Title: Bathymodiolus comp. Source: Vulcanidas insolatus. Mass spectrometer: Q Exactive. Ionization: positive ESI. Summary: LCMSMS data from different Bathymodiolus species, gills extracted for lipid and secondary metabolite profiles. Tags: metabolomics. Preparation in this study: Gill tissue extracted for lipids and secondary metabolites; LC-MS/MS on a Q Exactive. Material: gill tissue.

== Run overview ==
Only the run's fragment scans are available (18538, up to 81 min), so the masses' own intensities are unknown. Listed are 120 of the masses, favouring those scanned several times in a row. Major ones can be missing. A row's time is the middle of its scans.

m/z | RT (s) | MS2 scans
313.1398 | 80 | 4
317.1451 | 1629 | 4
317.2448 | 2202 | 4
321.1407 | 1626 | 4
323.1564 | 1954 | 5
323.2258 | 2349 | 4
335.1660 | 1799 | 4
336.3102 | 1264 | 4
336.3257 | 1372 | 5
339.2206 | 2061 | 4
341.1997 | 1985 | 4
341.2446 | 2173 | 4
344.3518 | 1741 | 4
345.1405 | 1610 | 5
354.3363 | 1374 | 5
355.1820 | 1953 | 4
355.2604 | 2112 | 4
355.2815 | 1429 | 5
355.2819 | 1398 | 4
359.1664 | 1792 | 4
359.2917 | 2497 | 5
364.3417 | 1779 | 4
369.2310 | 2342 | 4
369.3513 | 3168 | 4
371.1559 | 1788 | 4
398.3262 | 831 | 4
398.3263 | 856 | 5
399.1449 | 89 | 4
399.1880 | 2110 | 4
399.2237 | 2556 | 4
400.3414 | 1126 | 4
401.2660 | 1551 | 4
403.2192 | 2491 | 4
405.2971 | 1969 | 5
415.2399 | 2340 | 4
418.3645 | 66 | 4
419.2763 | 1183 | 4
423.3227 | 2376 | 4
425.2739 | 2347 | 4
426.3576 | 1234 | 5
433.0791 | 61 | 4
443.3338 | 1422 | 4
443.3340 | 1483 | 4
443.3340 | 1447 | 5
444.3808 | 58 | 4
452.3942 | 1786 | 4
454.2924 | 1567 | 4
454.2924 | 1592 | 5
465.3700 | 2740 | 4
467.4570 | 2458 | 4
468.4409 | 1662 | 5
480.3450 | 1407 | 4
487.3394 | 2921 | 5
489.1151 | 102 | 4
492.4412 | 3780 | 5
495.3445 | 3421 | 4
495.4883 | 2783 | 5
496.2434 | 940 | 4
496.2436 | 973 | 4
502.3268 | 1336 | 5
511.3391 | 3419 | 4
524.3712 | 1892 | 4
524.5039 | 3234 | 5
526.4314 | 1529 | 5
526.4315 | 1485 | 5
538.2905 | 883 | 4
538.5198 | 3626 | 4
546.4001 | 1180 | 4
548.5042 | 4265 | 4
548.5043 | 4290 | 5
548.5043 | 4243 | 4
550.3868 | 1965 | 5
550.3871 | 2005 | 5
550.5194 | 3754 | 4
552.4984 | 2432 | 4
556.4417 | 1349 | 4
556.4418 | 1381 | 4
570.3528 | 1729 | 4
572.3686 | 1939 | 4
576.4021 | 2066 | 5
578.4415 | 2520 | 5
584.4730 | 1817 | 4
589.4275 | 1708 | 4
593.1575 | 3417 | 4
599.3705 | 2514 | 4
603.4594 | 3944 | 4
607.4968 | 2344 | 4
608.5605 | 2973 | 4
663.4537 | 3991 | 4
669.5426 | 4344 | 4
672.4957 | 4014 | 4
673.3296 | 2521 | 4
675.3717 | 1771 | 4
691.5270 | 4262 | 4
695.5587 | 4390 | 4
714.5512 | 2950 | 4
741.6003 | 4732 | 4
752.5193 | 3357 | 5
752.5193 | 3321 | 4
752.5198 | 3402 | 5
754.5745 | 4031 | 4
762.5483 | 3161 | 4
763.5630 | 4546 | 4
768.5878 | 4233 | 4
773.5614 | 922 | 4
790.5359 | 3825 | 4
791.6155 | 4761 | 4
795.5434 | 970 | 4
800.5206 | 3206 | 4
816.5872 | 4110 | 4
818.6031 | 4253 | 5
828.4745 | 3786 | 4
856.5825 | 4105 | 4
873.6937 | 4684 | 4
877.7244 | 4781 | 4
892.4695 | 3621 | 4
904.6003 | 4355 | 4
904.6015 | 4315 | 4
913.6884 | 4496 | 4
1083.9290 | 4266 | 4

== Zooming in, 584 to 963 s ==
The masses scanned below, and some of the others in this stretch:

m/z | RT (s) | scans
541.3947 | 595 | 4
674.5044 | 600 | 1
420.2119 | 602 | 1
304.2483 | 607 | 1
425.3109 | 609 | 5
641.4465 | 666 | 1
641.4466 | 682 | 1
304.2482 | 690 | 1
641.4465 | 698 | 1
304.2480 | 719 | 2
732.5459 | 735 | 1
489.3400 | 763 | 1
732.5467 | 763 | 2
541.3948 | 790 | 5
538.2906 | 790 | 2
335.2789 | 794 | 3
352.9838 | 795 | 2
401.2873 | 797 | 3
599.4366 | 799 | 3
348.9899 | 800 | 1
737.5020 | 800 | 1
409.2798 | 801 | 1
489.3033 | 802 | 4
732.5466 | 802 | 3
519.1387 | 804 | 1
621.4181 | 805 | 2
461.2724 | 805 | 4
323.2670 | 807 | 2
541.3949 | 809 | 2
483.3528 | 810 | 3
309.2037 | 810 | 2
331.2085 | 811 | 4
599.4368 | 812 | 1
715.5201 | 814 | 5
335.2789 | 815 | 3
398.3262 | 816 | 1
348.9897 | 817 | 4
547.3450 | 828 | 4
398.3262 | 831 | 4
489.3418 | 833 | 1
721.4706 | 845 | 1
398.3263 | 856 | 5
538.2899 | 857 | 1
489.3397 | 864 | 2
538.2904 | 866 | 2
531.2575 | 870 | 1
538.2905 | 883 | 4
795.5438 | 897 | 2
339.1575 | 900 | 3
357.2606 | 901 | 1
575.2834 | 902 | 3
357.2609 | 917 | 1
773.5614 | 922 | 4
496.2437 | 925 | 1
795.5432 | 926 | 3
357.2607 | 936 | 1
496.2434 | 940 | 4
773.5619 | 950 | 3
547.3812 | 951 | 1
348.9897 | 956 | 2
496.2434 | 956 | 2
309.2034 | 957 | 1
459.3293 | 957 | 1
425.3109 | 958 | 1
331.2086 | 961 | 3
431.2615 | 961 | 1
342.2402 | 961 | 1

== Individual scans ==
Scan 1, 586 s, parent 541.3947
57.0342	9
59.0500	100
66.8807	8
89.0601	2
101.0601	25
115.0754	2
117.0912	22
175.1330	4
[M+H]+ of C27H56O10, probably PPG (9), CC(O)COC(C)COC(C)COC(C)COC(C)COC(C)COC(C)COC(C)COC(C)CO. (p = 0.71).
Fragment ions:
  117.0912 C6H13O2+
  101.0601 C5H9O2+
  59.0500 C3H7O+
  57.0342 C3H5O+
Ranked candidates for C27H56O10 [M+H]+:
  PPG (9), CC(O)COC(C)COC(C)COC(C)COC(C)COC(C)COC(C)COC(C)COC(C)CO 0.71
  none of these 0.29

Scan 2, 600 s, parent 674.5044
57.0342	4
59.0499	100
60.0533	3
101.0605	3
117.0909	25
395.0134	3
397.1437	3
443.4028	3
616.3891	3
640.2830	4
[M+NH4]+ of C33H68O12; best candidate, uncertain: PPG (11), CC(O)COC(C)COC(C)COC(C)COC(C)COC(C)COC(C)COC(C)COC(C)COC(C)COC(C)CO. Another ion of the same compound would help confirm this. (p = 0.52).
Fragment ions:
  117.0909 C6H13O2+
  59.0499 C3H7O+

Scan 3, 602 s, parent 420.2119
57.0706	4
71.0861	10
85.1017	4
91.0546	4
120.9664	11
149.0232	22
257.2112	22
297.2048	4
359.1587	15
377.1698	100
The ion is C17H36NNaO7P+.

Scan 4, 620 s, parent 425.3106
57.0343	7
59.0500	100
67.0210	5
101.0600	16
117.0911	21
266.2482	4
[M+H]+ of C21H44O8, probably PPG (7), CC(O)COC(C)COC(C)COC(C)COC(C)COC(C)COC(C)CO. (p = 0.72). Likely class: Organooxygen compounds.
Fragment ions:
  117.0911 C6H13O2+
  101.0600 C5H9O2+
  59.0500 C3H7O+
  57.0343 C3H5O+
Ranked candidates for C21H44O8 [M+H]+:
  PPG (7), CC(O)COC(C)COC(C)COC(C)COC(C)COC(C)COC(C)CO 0.72
  none of these 0.28

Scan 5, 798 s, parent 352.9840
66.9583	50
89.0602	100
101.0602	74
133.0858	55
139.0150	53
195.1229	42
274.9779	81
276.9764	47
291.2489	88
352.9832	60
By mass alone: 101.0602 C5H9O2+, 89.0602 C4H9O2+.

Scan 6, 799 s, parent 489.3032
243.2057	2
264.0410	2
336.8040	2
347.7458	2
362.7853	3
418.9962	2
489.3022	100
The ion is C23H46NaO9+. Another ion of the same compound would help confirm this.

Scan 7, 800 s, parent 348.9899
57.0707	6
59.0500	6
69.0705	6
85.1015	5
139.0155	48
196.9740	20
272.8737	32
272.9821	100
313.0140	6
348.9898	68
[M+Na]+ of C9H18Cl3O4P; probably Tris(1-chloro-2-propyl)phosphate, CC(CCl)OP(=O)(OC(C)CCl)OC(C)CCl or a near isomer. (p = 0.80). Likely class: Organic phosphoric acids and derivatives.
Fragment ions:
  348.9898 C9H18Cl3NaO4P+ precursor
  313.0140 C9H17Cl2NaO4P+
  272.9821 C6H13Cl2NaO4P+
  85.1015 C6H13+
  69.0705 C5H9+
  59.0500 C3H7O+
  57.0707 C4H9+
Ranked candidates for C9H18Cl3O4P [M+Na]+:
  Tris(1-chloro-2-propyl)phosphate, CC(CCl)OP(=O)(OC(C)CCl)OC(C)CCl 0.47
  Tris(3-chloropropyl) phosphate, O=P(OCCCCl)(OCCCCl)OCCCCl 0.09
  Tris(2-chloropropyl) phosphate, CC(Cl)COP(=O)(OCC(C)Cl)OCC(C)Cl 0.06
  bis(1-chloropropan-2-yl) 2-chloropropyl phosphate, CC(Cl)COP(=O)(OC(C)CCl)OC(C)CCl 0.05
  none of these 0.33

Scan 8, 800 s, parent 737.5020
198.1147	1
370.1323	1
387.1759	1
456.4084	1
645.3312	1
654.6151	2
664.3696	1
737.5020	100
The ion is C36H74NaO13+. Another ion of the same compound would help confirm this.

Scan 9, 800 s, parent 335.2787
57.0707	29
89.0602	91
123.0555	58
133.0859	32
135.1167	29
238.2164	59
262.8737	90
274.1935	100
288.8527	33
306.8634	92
Best ion formula, uncertain: C18H39O5+. Much of the strong signal is not assigned to this ion.

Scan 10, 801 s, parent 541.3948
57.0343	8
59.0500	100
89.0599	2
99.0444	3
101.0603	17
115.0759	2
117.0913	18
[M+H]+ of C27H56O10, probably PPG (9), CC(O)COC(C)COC(C)COC(C)COC(C)COC(C)COC(C)COC(C)COC(C)CO. (p = 0.71). Likely class: Organooxygen compounds.
Fragment ions:
  117.0913 C6H13O2+
  101.0603 C5H9O2+
  59.0500 C3H7O+
  57.0343 C3H5O+
Ranked candidates for C27H56O10 [M+H]+:
  PPG (9), CC(O)COC(C)COC(C)COC(C)COC(C)COC(C)COC(C)COC(C)COC(C)CO 0.71
  none of these 0.29

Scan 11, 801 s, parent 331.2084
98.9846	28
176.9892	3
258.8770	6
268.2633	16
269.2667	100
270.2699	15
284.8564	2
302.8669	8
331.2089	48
Best ion formula, uncertain: C15H32NaO6+. Another ion of the same compound would help confirm this. Much of the strong signal is not assigned to this ion.

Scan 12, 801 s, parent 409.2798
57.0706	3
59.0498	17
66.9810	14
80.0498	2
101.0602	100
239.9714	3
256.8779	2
C20H41O8+; most likely C20H40O8 as [M+H]+. No structure assigned. This scan alone may not settle the call. (p = 0.74).
Fragment ions:
  101.0602 C5H9O2+
  59.0498 C3H7O+

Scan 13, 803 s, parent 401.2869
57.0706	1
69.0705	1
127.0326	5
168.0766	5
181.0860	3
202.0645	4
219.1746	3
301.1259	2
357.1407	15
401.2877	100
By mass alone: 69.0705 C5H9+, 57.0706 C4H9+.

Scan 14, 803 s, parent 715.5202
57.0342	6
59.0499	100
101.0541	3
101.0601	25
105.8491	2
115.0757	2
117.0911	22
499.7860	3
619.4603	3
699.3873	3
[M+H]+ of C36H74O13, probably PPG (12), CC(O)COC(C)COC(C)COC(C)COC(C)COC(C)COC(C)COC(C)COC(C)COC(C)COC(C)COC(C)CO. (p = 0.90). Likely class: Organooxygen compounds.
Fragment ions:
  117.0911 C6H13O2+
  101.0601 C5H9O2+
  59.0499 C3H7O+
  57.0342 C3H5O+
Ranked candidates for C36H74O13 [M+H]+:
  PPG (12), CC(O)COC(C)COC(C)COC(C)COC(C)COC(C)COC(C)COC(C)COC(C)COC(C)COC(C)COC(C)CO 0.90
  none of these 0.10

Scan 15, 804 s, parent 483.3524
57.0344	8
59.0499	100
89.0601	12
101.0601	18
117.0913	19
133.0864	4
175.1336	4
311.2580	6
[M+H]+ of C24H50O9; best candidate, uncertain: PPG (8), CC(O)COC(C)COC(C)COC(C)COC(C)COC(C)COC(C)COC(C)CO. (p = 0.57). Likely class: Organooxygen compounds.
Fragment ions:
  133.0864 C6H13O3+
  117.0913 C6H13O2+
  101.0601 C5H9O2+
  89.0601 C4H9O2+
  59.0499 C3H7O+
  57.0344 C3H5O+
Ranked candidates for C24H50O9 [M+H]+:
  PPG (8), CC(O)COC(C)COC(C)COC(C)COC(C)COC(C)COC(C)COC(C)CO 0.57
  none of these 0.43

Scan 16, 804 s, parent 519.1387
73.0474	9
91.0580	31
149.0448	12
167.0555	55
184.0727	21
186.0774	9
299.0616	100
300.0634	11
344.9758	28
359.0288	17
Reads as siloxane background ion. (p = 0.95)

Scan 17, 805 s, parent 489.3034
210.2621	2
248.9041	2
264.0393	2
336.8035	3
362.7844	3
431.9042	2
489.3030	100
The ion is C23H46NaO9+. Another ion of the same compound would help confirm this.

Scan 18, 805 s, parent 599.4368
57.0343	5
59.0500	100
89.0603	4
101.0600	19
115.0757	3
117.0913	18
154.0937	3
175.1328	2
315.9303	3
[M+H]+ of C30H62O11; a weak lead is CC(O)COC(C)COC(C)COC(C)COC(C)COCC(C)OCC(C)OCC(C)OCC(C)OCC(C)O or something close to it. (p = 0.52).
Fragment ions:
  117.0913 C6H13O2+
  101.0600 C5H9O2+
  59.0500 C3H7O+
  57.0343 C3H5O+

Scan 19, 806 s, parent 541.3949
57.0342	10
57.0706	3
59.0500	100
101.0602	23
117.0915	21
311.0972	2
[M+H]+ of C27H56O10, probably PPG (9), CC(O)COC(C)COC(C)COC(C)COC(C)COC(C)COC(C)COC(C)COC(C)CO. (p = 0.71). Likely class: Organooxygen compounds.
Fragment ions:
  117.0915 C6H13O2+
  101.0602 C5H9O2+
  59.0500 C3H7O+
  57.0342 C3H5O+
Ranked candidates for C27H56O10 [M+H]+:
  PPG (9), CC(O)COC(C)COC(C)COC(C)COC(C)COC(C)COC(C)COC(C)COC(C)CO 0.71
  none of these 0.29

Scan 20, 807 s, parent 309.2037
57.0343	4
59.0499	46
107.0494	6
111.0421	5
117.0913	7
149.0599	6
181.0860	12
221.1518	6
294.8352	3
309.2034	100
[M+Na]+ of C16H30O4; best candidate, uncertain: 2,2,4-Trimethyl-1,3-pentadienol diisobutyrate, CC(C)C(=O)OCC(C)(C)C(OC(=O)C(C)C)C(C)C. (p = 0.52).
Fragment ions:
  309.2034 C16H30NaO4+ precursor
  221.1518 C12H22NaO2+
  117.0913 C6H13O2+
  111.0421 C4H8NaO2+
  107.0494 C7H7O+
  59.0499 C3H7O+
  57.0343 C3H5O+
Ranked candidates for C16H30O4 [M+Na]+:
  2,2,4-Trimethyl-1,3-pentadienol diisobutyrate, CC(C)C(=O)OCC(C)(C)C(OC(=O)C(C)C)C(C)C 0.52
  none of these 0.48

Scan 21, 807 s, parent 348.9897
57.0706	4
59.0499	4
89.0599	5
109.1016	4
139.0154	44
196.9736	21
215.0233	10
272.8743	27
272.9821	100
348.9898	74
[M+Na]+ of C9H18Cl3O4P; probably Tris(1-chloro-2-propyl)phosphate, CC(CCl)OP(=O)(OC(C)CCl)OC(C)CCl or a near isomer. (p = 0.80). Likely class: Organic phosphoric acids and derivatives.
Fragment ions:
  348.9898 C9H18Cl3NaO4P+ precursor
  272.9821 C6H13Cl2NaO4P+
  215.0233 C6H13ClO4P+
  109.1016 C8H13+
  59.0499 C3H7O+
  57.0706 C4H9+
Ranked candidates for C9H18Cl3O4P [M+Na]+:
  Tris(1-chloro-2-propyl)phosphate, CC(CCl)OP(=O)(OC(C)CCl)OC(C)CCl 0.47
  Tris(3-chloropropyl) phosphate, O=P(OCCCCl)(OCCCCl)OCCCCl 0.09
  Tris(2-chloropropyl) phosphate, CC(Cl)COP(=O)(OCC(C)Cl)OCC(C)Cl 0.06
  bis(1-chloropropan-2-yl) 2-chloropropyl phosphate, CC(Cl)COP(=O)(OC(C)CCl)OC(C)CCl 0.05
  none of these 0.33

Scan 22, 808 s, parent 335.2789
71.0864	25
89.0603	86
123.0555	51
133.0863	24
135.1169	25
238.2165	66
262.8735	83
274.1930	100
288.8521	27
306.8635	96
Best ion formula, uncertain: C18H39O5+. Much of the strong signal is not assigned to this ion.

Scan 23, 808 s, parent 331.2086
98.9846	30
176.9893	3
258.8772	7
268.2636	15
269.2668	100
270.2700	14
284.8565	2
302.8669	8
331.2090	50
The ion is C15H32NaO6+. Another ion of the same compound would help confirm this. Much of the strong signal is not assigned to this ion.

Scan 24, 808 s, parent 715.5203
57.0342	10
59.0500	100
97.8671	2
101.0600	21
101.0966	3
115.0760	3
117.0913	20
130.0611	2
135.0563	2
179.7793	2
[M+H]+ of C36H74O13, probably PPG (12), CC(O)COC(C)COC(C)COC(C)COC(C)COC(C)COC(C)COC(C)COC(C)COC(C)COC(C)COC(C)CO. (p = 0.90). Likely class: Organooxygen compounds.
Fragment ions:
  117.0913 C6H13O2+
  101.0600 C5H9O2+
  59.0500 C3H7O+
  57.0342 C3H5O+
Ranked candidates for C36H74O13 [M+H]+:
  PPG (12), CC(O)COC(C)COC(C)COC(C)COC(C)COC(C)COC(C)COC(C)COC(C)COC(C)COC(C)COC(C)CO 0.90
  none of these 0.10

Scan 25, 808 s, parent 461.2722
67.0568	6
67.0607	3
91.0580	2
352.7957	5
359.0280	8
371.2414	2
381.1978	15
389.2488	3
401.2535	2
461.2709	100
Best ion formula, uncertain: C21H42NaO9+. This spectrum alone may not be enough to confirm it.

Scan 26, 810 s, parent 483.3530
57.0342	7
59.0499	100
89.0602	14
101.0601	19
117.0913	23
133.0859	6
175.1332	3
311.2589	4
[M+H]+ of C24H50O9; probably PPG (8), CC(O)COC(C)COC(C)COC(C)COC(C)COC(C)COC(C)COC(C)CO or a near isomer. (p = 0.90). Likely class: Organooxygen compounds.
Fragment ions:
  133.0859 C6H13O3+
  117.0913 C6H13O2+
  101.0601 C5H9O2+
  89.0602 C4H9O2+
  59.0499 C3H7O+
  57.0342 C3H5O+
Ranked candidates for C24H50O9 [M+H]+:
  PPG (8), CC(O)COC(C)COC(C)COC(C)COC(C)COC(C)COC(C)COC(C)CO 0.22
  CC(O)COC(C)COC(C)COC(C)COCC(C)OCC(C)OCC(C)OCC(C)O 0.12
  none of these 0.66

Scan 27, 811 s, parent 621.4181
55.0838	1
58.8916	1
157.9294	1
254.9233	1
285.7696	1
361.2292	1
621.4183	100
The ion is C30H62NaO11+. Another ion of the same compound would help confirm this.

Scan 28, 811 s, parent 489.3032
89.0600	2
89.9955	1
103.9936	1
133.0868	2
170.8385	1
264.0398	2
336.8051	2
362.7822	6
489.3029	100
The ion is C23H46NaO9+. Another ion of the same compound would help confirm this.

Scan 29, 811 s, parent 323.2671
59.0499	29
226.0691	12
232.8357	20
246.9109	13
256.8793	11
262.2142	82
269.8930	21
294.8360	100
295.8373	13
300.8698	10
No annotation.

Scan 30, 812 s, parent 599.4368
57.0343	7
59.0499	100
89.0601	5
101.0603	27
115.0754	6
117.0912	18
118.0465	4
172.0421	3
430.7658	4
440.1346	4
[M+H]+ of C30H62O11; a weak lead is CC(O)COC(C)COC(C)COC(C)COC(C)COCC(C)OCC(C)OCC(C)OCC(C)OCC(C)O or something close to it. (p = 0.52).
Fragment ions:
  117.0912 C6H13O2+
  115.0754 C6H11O2+
  101.0603 C5H9O2+
  89.0601 C4H9O2+
  59.0499 C3H7O+
  57.0343 C3H5O+

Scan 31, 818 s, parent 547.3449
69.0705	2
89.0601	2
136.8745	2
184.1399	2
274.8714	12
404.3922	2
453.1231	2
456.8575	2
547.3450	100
The ion is C26H52NaO10+. Another ion of the same compound would help confirm this.

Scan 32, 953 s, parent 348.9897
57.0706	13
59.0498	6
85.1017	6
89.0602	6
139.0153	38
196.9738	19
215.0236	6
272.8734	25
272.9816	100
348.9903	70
The ion is C9H18Cl3NaO4P+.

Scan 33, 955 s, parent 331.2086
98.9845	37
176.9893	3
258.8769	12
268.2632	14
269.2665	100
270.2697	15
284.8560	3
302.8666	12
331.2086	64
The ion is C15H32NaO6+. Another ion of the same compound would help confirm this. Much of the strong signal is not assigned to this ion.

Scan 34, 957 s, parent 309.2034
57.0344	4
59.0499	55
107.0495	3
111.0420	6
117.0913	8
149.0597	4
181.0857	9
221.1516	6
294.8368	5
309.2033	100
[M+Na]+ of C16H30O4; best candidate, uncertain: 2,2,4-Trimethyl-1,3-pentadienol diisobutyrate, CC(C)C(=O)OCC(C)(C)C(OC(=O)C(C)C)C(C)C. (p = 0.52).
Fragment ions:
  309.2033 C16H30NaO4+ precursor
  221.1516 C12H22NaO2+
  117.0913 C6H13O2+
  111.0420 C4H8NaO2+
  107.0495 C7H7O+
  59.0499 C3H7O+
  57.0344 C3H5O+
Ranked candidates for C16H30O4 [M+Na]+:
  2,2,4-Trimethyl-1,3-pentadienol diisobutyrate, CC(C)C(=O)OCC(C)(C)C(OC(=O)C(C)C)C(C)C 0.52
  none of these 0.48

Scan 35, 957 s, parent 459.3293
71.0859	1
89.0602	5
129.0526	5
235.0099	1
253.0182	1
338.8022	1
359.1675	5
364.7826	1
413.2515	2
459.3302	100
Best ion formula, uncertain: C23H48NaO7+. This scan alone may not settle the call.

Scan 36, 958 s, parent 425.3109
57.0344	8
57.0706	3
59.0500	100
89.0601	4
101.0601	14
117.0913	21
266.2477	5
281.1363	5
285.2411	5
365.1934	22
[M+H]+ of C21H44O8, probably PPG (7), CC(O)COC(C)COC(C)COC(C)COC(C)COC(C)COC(C)CO. (p = 0.70). Likely class: Organooxygen compounds.
Fragment ions:
  117.0913 C6H13O2+
  101.0601 C5H9O2+
  59.0500 C3H7O+
  57.0344 C3H5O+
Ranked candidates for C21H44O8 [M+H]+:
  PPG (7), CC(O)COC(C)COC(C)COC(C)COC(C)COC(C)COC(C)CO 0.70
  none of these 0.30

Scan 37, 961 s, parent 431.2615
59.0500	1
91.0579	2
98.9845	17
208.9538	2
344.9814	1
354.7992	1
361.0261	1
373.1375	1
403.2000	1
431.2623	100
Best ion formula, uncertain: C20H40NaO8+. Another ion of the same compound would help confirm this. (p = 0.90)

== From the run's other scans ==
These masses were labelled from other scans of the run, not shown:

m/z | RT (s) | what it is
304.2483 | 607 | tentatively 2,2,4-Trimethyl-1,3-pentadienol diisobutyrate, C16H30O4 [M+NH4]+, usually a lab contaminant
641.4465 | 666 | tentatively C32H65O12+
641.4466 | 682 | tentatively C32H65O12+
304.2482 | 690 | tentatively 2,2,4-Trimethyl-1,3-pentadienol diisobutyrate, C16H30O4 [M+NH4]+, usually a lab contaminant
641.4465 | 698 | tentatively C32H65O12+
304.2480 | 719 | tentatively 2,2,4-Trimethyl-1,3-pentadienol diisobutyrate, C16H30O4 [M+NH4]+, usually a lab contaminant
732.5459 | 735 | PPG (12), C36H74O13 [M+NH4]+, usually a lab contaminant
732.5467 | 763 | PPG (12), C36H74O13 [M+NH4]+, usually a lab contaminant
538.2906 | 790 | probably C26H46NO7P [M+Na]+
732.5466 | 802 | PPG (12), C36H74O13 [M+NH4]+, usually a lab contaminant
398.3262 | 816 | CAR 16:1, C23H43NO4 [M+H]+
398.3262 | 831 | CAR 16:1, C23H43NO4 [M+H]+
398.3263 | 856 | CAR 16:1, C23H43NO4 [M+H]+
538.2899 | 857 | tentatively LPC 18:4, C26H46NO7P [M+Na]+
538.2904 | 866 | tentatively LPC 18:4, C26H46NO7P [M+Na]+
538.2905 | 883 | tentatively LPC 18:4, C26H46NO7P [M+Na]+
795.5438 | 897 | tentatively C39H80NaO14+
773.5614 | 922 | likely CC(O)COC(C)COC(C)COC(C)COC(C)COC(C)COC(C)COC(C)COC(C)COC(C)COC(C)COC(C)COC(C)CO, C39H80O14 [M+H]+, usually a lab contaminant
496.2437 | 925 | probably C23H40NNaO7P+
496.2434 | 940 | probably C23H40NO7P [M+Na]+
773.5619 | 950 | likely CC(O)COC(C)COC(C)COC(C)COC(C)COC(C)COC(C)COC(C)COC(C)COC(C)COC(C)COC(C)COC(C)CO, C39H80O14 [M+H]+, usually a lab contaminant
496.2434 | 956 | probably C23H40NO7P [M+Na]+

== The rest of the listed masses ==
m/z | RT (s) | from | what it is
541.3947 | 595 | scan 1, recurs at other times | likely PPG (9), C27H56O10 [M+H]+, usually a lab contaminant (perhaps background, or a peak's tail)
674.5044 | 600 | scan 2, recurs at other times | tentatively PPG (11), C33H68O12 [M+NH4]+, usually a lab contaminant (perhaps background, or a peak's tail)
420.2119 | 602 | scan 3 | probably C17H36NNaO7P+
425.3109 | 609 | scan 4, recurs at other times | likely PPG (7), C21H44O8 [M+H]+, usually a lab contaminant (perhaps background, or a peak's tail)
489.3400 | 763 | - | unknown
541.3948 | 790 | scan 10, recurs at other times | likely PPG (9), C27H56O10 [M+H]+, usually a lab contaminant (perhaps background, or a peak's tail)
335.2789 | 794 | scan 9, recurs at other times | tentatively C18H39O5+ (the spectrum may be mixed) (perhaps background, or a peak's tail)
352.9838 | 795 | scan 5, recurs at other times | unknown (perhaps background, or a peak's tail)
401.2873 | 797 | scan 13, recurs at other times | unknown (perhaps background, or a peak's tail)
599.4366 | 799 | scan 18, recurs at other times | tentatively CC(O)COC(C)COC(C)COC(C)COC(C)COCC(C)OCC(C)OCC(C)OCC(C)OCC(C)O or an isomer, C30H62O11 [M+H]+, usually a lab contaminant (perhaps background, or a peak's tail)
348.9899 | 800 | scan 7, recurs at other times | likely Tris(1-chloro-2-propyl)phosphate or an isomer, C9H18Cl3O4P [M+Na]+, usually a lab contaminant (perhaps background, or a peak's tail)
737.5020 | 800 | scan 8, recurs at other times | probably C36H74NaO13+ (perhaps background, or a peak's tail)
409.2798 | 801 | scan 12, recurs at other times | probably C20H40O8 [M+H]+ (perhaps background, or a peak's tail)
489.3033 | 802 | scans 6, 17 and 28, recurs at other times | probably C23H46NaO9+ (perhaps background, or a peak's tail)
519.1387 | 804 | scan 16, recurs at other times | probably a siloxane background ion (perhaps background, or a peak's tail)
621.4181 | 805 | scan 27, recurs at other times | probably C30H62NaO11+ (perhaps background, or a peak's tail)
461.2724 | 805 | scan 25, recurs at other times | tentatively C21H42NaO9+ (perhaps background, or a peak's tail)
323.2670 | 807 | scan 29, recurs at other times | unknown (perhaps background, or a peak's tail)
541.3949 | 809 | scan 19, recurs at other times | likely PPG (9), C27H56O10 [M+H]+, usually a lab contaminant (perhaps background, or a peak's tail)
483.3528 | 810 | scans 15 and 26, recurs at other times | likely PPG (8) or an isomer, C24H50O9 [M+H]+, usually a lab contaminant (perhaps background, or a peak's tail)
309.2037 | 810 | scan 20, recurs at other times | tentatively 2,2,4-Trimethyl-1,3-pentadienol diisobutyrate, C16H30O4 [M+Na]+, usually a lab contaminant (perhaps background, or a peak's tail)
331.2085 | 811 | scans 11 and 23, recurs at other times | tentatively C15H32NaO6+ (the spectrum may be mixed) (perhaps background, or a peak's tail)
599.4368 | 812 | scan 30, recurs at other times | tentatively CC(O)COC(C)COC(C)COC(C)COC(C)COCC(C)OCC(C)OCC(C)OCC(C)OCC(C)O or an isomer, C30H62O11 [M+H]+, usually a lab contaminant (perhaps background, or a peak's tail)
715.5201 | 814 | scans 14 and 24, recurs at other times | likely PPG (12), C36H74O13 [M+H]+, usually a lab contaminant (perhaps background, or a peak's tail)
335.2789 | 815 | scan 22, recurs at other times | tentatively C18H39O5+ (the spectrum may be mixed) (perhaps background, or a peak's tail)
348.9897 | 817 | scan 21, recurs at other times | likely Tris(1-chloro-2-propyl)phosphate or an isomer, C9H18Cl3O4P [M+Na]+, usually a lab contaminant (perhaps background, or a peak's tail)
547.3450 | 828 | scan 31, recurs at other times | probably C26H52NaO10+ (perhaps background, or a peak's tail)
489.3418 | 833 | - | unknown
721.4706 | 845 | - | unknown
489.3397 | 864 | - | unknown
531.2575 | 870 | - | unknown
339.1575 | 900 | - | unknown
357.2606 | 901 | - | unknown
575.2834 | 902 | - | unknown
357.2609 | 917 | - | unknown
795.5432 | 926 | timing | probably [M+Na]+ of the molecule that gives 773.5614 (C39H80O14), usually a lab contaminant
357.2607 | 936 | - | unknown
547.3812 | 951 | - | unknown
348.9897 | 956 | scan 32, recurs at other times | probably C9H18Cl3NaO4P+ (perhaps background, or a peak's tail)
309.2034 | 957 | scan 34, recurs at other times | tentatively 2,2,4-Trimethyl-1,3-pentadienol diisobutyrate, C16H30O4 [M+Na]+, usually a lab contaminant (perhaps background, or a peak's tail)
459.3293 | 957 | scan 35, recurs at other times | tentatively C23H48NaO7+ (perhaps background, or a peak's tail)
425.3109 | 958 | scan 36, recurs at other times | likely PPG (7), C21H44O8 [M+H]+, usually a lab contaminant (perhaps background, or a peak's tail)
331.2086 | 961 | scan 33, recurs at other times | probably C15H32NaO6+ (the spectrum may be mixed) (perhaps background, or a peak's tail)
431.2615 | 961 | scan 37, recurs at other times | tentatively C20H40NaO8+ (perhaps background, or a peak's tail)
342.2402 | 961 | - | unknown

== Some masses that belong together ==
- At 922 s, 2 masses probably come from one molecule, likely CC(O)COC(C)COC(C)COC(C)COC(C)COC(C)COC(C)COC(C)COC(C)COC(C)COC(C)COC(C)COC(C)CO (C39H80O14), usually a lab contaminant: 773.5614 [M+H]+ and 795.5432 [M+Na]+.